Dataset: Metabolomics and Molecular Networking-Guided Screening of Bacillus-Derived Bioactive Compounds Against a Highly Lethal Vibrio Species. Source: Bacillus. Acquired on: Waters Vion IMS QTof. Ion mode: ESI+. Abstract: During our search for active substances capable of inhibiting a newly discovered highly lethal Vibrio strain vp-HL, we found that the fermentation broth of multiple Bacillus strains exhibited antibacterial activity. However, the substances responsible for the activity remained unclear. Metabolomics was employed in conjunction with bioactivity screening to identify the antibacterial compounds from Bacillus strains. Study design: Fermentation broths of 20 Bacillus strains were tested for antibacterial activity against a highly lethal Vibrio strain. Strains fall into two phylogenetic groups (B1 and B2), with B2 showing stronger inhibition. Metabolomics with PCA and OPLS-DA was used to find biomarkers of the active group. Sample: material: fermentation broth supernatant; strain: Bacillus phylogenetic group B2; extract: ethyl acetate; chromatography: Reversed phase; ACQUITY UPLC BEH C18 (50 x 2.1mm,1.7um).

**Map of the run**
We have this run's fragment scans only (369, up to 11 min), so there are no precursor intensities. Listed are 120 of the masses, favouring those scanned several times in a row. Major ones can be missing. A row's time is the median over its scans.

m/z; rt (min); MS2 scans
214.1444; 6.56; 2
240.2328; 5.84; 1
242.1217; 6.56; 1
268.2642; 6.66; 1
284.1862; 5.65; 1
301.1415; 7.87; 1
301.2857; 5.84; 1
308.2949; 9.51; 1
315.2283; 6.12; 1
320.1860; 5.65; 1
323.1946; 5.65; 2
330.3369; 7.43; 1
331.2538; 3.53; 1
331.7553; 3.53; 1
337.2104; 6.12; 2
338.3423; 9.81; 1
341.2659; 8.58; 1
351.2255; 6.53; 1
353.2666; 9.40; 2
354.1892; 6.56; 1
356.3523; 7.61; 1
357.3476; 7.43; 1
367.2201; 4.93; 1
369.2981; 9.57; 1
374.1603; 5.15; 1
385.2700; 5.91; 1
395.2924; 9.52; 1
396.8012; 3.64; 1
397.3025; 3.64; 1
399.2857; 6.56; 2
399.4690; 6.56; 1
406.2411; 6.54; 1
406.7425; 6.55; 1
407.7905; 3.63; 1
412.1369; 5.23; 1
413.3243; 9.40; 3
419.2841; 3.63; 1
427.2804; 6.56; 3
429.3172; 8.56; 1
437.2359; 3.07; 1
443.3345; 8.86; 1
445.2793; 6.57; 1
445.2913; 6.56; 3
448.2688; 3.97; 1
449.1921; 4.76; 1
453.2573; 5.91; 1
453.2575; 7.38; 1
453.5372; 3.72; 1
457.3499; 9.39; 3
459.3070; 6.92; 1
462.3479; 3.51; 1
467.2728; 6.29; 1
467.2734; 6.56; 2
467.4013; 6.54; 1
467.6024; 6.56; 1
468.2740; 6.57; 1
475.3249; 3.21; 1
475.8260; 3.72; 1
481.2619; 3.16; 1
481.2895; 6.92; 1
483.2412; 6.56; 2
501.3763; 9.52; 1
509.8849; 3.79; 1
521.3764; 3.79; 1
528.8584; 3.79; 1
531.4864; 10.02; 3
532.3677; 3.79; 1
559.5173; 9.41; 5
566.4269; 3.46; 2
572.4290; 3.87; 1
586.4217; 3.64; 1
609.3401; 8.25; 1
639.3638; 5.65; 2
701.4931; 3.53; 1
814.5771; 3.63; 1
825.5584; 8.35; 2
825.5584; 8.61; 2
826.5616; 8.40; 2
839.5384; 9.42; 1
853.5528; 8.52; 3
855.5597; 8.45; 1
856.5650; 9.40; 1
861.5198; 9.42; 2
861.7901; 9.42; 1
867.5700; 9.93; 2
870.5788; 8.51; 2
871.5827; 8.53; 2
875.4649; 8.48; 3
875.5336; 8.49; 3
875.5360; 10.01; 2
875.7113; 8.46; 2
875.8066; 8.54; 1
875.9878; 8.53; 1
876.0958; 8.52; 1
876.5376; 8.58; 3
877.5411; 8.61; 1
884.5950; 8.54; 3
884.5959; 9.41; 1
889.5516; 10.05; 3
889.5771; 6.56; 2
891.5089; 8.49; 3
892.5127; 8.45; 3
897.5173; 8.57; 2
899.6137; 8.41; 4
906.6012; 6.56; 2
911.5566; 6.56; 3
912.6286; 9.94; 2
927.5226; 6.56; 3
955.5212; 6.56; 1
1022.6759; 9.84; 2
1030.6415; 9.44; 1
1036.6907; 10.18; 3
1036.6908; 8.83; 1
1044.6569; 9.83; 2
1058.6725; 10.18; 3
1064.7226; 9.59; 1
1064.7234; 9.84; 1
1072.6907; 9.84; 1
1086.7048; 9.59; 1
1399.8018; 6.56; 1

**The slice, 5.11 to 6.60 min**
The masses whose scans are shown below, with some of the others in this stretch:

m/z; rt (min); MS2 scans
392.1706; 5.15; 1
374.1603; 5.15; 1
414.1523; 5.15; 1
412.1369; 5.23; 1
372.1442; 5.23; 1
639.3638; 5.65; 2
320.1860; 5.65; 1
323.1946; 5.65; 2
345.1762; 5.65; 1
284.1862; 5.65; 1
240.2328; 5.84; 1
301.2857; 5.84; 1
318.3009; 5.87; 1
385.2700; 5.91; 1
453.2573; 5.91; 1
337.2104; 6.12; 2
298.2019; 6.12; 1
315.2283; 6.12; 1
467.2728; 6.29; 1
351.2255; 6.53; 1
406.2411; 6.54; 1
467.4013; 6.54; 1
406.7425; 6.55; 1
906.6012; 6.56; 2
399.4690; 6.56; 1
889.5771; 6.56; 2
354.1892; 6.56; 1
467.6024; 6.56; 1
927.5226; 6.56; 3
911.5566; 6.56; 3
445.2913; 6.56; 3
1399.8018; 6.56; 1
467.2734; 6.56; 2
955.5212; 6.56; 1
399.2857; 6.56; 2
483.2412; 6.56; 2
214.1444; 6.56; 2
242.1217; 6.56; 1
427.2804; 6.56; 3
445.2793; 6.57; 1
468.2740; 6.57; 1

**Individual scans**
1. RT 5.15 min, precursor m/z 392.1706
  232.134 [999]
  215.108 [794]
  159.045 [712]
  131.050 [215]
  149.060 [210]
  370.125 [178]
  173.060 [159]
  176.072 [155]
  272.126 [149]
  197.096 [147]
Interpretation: [M+H]+ of C20H25NO7; a weak lead is Bacillcoumacin D, CC(C)CC(NC(=O)C(O)C1CCC(=O)O1)C1Cc2cccc(O)c2C(=O)O1 or something close to it.
Fragment ions:
- 131.050 C9H7O+
- 149.060 C9H9O2+
- 159.045 C10H7O2+
- 173.060 C11H9O2+
- 197.096 C14H13O+
- 215.108 C14H15O2+
- 232.134 C14H18NO2+
- 272.126 C13H20O6+•
Candidates for C20H25NO7 [M+H]+, with the chance of each:
- 0.34 Bacillcoumacin D, CC(C)CC(NC(=O)C(O)C1CCC(=O)O1)C1Cc2cccc(O)c2C(=O)O1
- 0.66 not listed

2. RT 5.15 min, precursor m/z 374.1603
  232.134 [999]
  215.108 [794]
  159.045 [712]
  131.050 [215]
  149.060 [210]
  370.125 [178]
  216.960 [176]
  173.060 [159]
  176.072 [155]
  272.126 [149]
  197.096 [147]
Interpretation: Comes out with scan 1, and the two masses fit one molecule, C20H25NO7, as [M+H]+ there and [M+H-H2O]+ here. So this ion is probably C20H24NO6+.
Fragment ions:
- 131.050 C9H7O+
- 149.060 C9H9O2+
- 159.045 C10H7O2+
- 173.060 C11H9O2+
- 197.096 C14H13O+
- 215.108 C14H15O2+
- 232.134 C14H18NO2+
- 272.126 C13H20O6+•
Candidates, with the chance of each:
- 0.14 CC(C)CC(NC(=O)CC1C=CC(=O)O1)C1Cc2cccc(O)c2C(=O)O1 as [M+H]+ (in silico)
- 0.06 Bacillcoumacin D, CC(C)CC(NC(=O)C(O)C1CCC(=O)O1)C1Cc2cccc(O)c2C(=O)O1 as [M+H-H2O]+
- 0.80 not listed

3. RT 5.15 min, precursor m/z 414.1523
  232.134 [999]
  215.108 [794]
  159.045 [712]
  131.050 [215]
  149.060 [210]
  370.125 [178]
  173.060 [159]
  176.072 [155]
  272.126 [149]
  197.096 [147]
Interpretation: Appears at about the same time as scan 1, and together they fit one molecule, C20H25NO7, as [M+H]+ there and [M+Na]+ here. The ion is then C20H25NNaO7+.
Fragment ions:
- 131.050 C9H7O+
- 149.060 C9H9O2+
- 159.045 C10H7O2+
- 173.060 C11H9O2+
- 197.096 C14H13O+
- 215.108 C14H15O2+
- 232.134 C14H18NO2+
- 272.126 C14H19NNaO3+
- 370.125 C18H21NNaO6+ (loss of C2H4O)

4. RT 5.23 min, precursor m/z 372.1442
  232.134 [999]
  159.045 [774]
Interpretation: Composition C20H22NO6+; not identified further. This scan alone may not settle the call.
Fragment ions:
- 159.045 C10H7O2+
- 232.134 C14H18NO2+

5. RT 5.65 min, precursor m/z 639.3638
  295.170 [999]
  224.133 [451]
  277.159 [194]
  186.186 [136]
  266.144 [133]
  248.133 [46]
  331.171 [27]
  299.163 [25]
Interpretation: Ion formula probably C36H51N2O8+.
Fragment ions:
- 186.186 C11H24NO+
- 277.159 C20H21O+
- 295.170 C20H23O2+

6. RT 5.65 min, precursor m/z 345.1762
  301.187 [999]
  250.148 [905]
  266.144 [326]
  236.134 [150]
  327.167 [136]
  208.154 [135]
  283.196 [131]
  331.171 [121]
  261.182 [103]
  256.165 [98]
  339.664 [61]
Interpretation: Mass differences fit H2O to 327.167, CO2 to 301.187. No confident formula. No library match.

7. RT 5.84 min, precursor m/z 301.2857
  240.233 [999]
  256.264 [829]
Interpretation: Ion formula probably C17H37N2O2+. This scan alone may not settle the call.
Fragment ions:
- 240.233 C15H30NO+ (loss of C2H7NO)
- 256.264 C16H34NO+ (loss of CH3NO)

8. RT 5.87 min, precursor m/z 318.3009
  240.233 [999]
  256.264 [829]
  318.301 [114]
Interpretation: Composition C18H40NO3+; not identified further.
Fragment ions:
- 240.233 C15H30NO+
- 256.264 C16H34NO+ (loss of C2H6O2)
- 318.301 C18H40NO3+ precursor

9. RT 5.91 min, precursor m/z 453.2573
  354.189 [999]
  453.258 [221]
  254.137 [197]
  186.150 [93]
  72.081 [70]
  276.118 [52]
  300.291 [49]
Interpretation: Ion formula probably C21H38N2NaO7+.
Fragment ions:
- 72.081 C4H10N+
- 186.150 C10H20NO2+
- 300.291 C18H38NO2+
- 354.189 C16H29NNaO6+ (loss of C5H9NO)
- 453.258 C21H38N2NaO7+ precursor

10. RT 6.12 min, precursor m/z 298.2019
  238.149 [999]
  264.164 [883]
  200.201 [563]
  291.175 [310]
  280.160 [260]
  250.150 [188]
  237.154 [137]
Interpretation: Ion formula probably C16H28NO4+. This scan alone may not settle the call. Some main peaks are unassigned, so the spectrum may be mixed.

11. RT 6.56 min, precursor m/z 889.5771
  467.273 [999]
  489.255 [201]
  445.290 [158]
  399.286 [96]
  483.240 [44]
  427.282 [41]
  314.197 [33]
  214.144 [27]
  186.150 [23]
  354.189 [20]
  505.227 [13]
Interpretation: Ion formula probably C44H81N4O14+. This ion alone may not settle the call.
Fragment ions:
- 399.286 C21H39N2O5+
- 427.282 C22H39N2O6+

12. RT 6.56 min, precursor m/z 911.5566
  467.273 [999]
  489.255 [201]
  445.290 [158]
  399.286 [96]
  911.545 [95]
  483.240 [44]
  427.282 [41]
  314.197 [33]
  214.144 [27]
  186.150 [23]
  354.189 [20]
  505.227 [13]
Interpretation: Ion formula probably C44H80N4NaO14+. This ion alone may not settle the call.

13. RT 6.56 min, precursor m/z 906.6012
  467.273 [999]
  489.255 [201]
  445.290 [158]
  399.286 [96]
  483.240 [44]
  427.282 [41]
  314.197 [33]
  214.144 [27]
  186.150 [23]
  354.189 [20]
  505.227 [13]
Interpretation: Likely formula C22H40N2O7 ([2M+NH4]+, ion C44H84N5O14+). This ion alone may not settle the call.
Fragment ions:
- 399.286 C21H39N2O5+
- 427.282 C22H39N2O6+

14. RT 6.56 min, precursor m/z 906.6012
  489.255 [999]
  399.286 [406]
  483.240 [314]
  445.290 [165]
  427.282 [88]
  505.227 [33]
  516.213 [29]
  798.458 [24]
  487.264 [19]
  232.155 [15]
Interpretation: Likely formula C22H40N2O7 ([2M+NH4]+, ion C44H84N5O14+). This ion alone may not settle the call.
Fragment ions:
- 399.286 C21H39N2O5+
- 427.282 C22H39N2O6+

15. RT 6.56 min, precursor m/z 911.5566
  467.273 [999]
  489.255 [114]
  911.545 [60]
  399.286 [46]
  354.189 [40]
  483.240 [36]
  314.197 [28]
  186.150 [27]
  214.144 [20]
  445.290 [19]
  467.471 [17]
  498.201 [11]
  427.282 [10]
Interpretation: Elutes with scan 13, and the two masses fit one molecule, C22H40N2O7, as [2M+NH4]+ there and [2M+Na]+ here. That would make the ion C44H80N4NaO14+.

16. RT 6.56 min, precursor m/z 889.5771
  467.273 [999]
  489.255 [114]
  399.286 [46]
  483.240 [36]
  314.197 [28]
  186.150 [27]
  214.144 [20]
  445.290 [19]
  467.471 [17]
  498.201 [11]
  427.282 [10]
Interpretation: Elutes with scan 13, and the two masses fit one molecule, C22H40N2O7, as [2M+NH4]+ there and [2M+H]+ here. That would make the ion C44H81N4O14+.
Fragment ions:
- 399.286 C21H39N2O5+

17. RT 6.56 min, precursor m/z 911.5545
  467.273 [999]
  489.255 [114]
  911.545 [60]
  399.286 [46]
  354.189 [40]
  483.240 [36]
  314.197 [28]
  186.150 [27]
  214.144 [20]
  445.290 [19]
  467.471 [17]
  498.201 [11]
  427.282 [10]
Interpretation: Appears at about the same time as scan 13, and together they fit one molecule, C22H40N2O7, as [2M+NH4]+ there and [2M+Na]+ here. So this ion is probably C44H80N4NaO14+.

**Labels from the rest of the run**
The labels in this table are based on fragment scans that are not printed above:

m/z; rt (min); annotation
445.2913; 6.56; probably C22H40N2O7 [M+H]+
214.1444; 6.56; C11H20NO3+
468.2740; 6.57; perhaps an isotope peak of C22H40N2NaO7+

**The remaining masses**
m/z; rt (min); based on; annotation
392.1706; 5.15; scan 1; tentatively Bacillcoumacin D or an isomer, C20H25NO7 [M+H]+
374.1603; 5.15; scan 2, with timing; probably [M+H-H2O]+ of the molecule that gives 392.1706 (tentatively Bacillcoumacin D or an isomer)
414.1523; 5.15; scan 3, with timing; probably [M+Na]+ of the molecule that gives 392.1706 (tentatively Bacillcoumacin D or an isomer)
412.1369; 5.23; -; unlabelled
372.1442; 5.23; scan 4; probably C20H22NO6+
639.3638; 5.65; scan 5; tentatively C36H51N2O8+
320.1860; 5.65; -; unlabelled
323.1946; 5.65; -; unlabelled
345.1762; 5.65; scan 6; unlabelled
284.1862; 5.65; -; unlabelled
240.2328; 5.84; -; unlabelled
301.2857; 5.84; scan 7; tentatively C17H37N2O2+
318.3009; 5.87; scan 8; C18H40NO3+
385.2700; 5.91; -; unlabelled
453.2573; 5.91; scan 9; tentatively C21H38N2NaO7+
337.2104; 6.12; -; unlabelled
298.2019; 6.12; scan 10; tentatively C16H28NO4+ (the spectrum may be mixed)
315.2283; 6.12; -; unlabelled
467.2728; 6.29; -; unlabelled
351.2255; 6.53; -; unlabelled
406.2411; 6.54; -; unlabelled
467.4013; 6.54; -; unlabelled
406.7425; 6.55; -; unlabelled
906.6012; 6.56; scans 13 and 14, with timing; probably [2M+NH4]+ of the molecule that gives 445.2913 (C22H40N2O7)
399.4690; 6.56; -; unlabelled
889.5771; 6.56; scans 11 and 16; tentatively C44H81N4O14+
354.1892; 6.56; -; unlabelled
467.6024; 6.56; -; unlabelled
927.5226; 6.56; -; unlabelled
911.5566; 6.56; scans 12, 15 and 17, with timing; probably [2M+Na]+ of the molecule that gives 445.2913 (C22H40N2O7)
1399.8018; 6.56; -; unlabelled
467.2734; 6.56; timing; probably [M+Na]+ of the molecule that gives 445.2913 (C22H40N2O7)
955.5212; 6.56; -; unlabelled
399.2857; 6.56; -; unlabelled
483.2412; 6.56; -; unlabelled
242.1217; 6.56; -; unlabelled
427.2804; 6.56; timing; probably [M+H-H2O]+ of the molecule that gives 445.2913 (C22H40N2O7)
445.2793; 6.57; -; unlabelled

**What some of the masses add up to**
- At 5.15 min, 3 masses probably come from one molecule, tentatively Bacillcoumacin D or an isomer (C20H25NO7): 392.1706 [M+H]+, 414.1523 [M+Na]+ and 374.1603 [M+H-H2O]+.
- At 6.56 min, 5 masses probably come from one molecule, C22H40N2O7: 445.2913 [M+H]+, 467.2734 [M+Na]+, 427.2804 [M+H-H2O]+, 911.5566 [2M+Na]+ and 906.6012 [2M+NH4]+.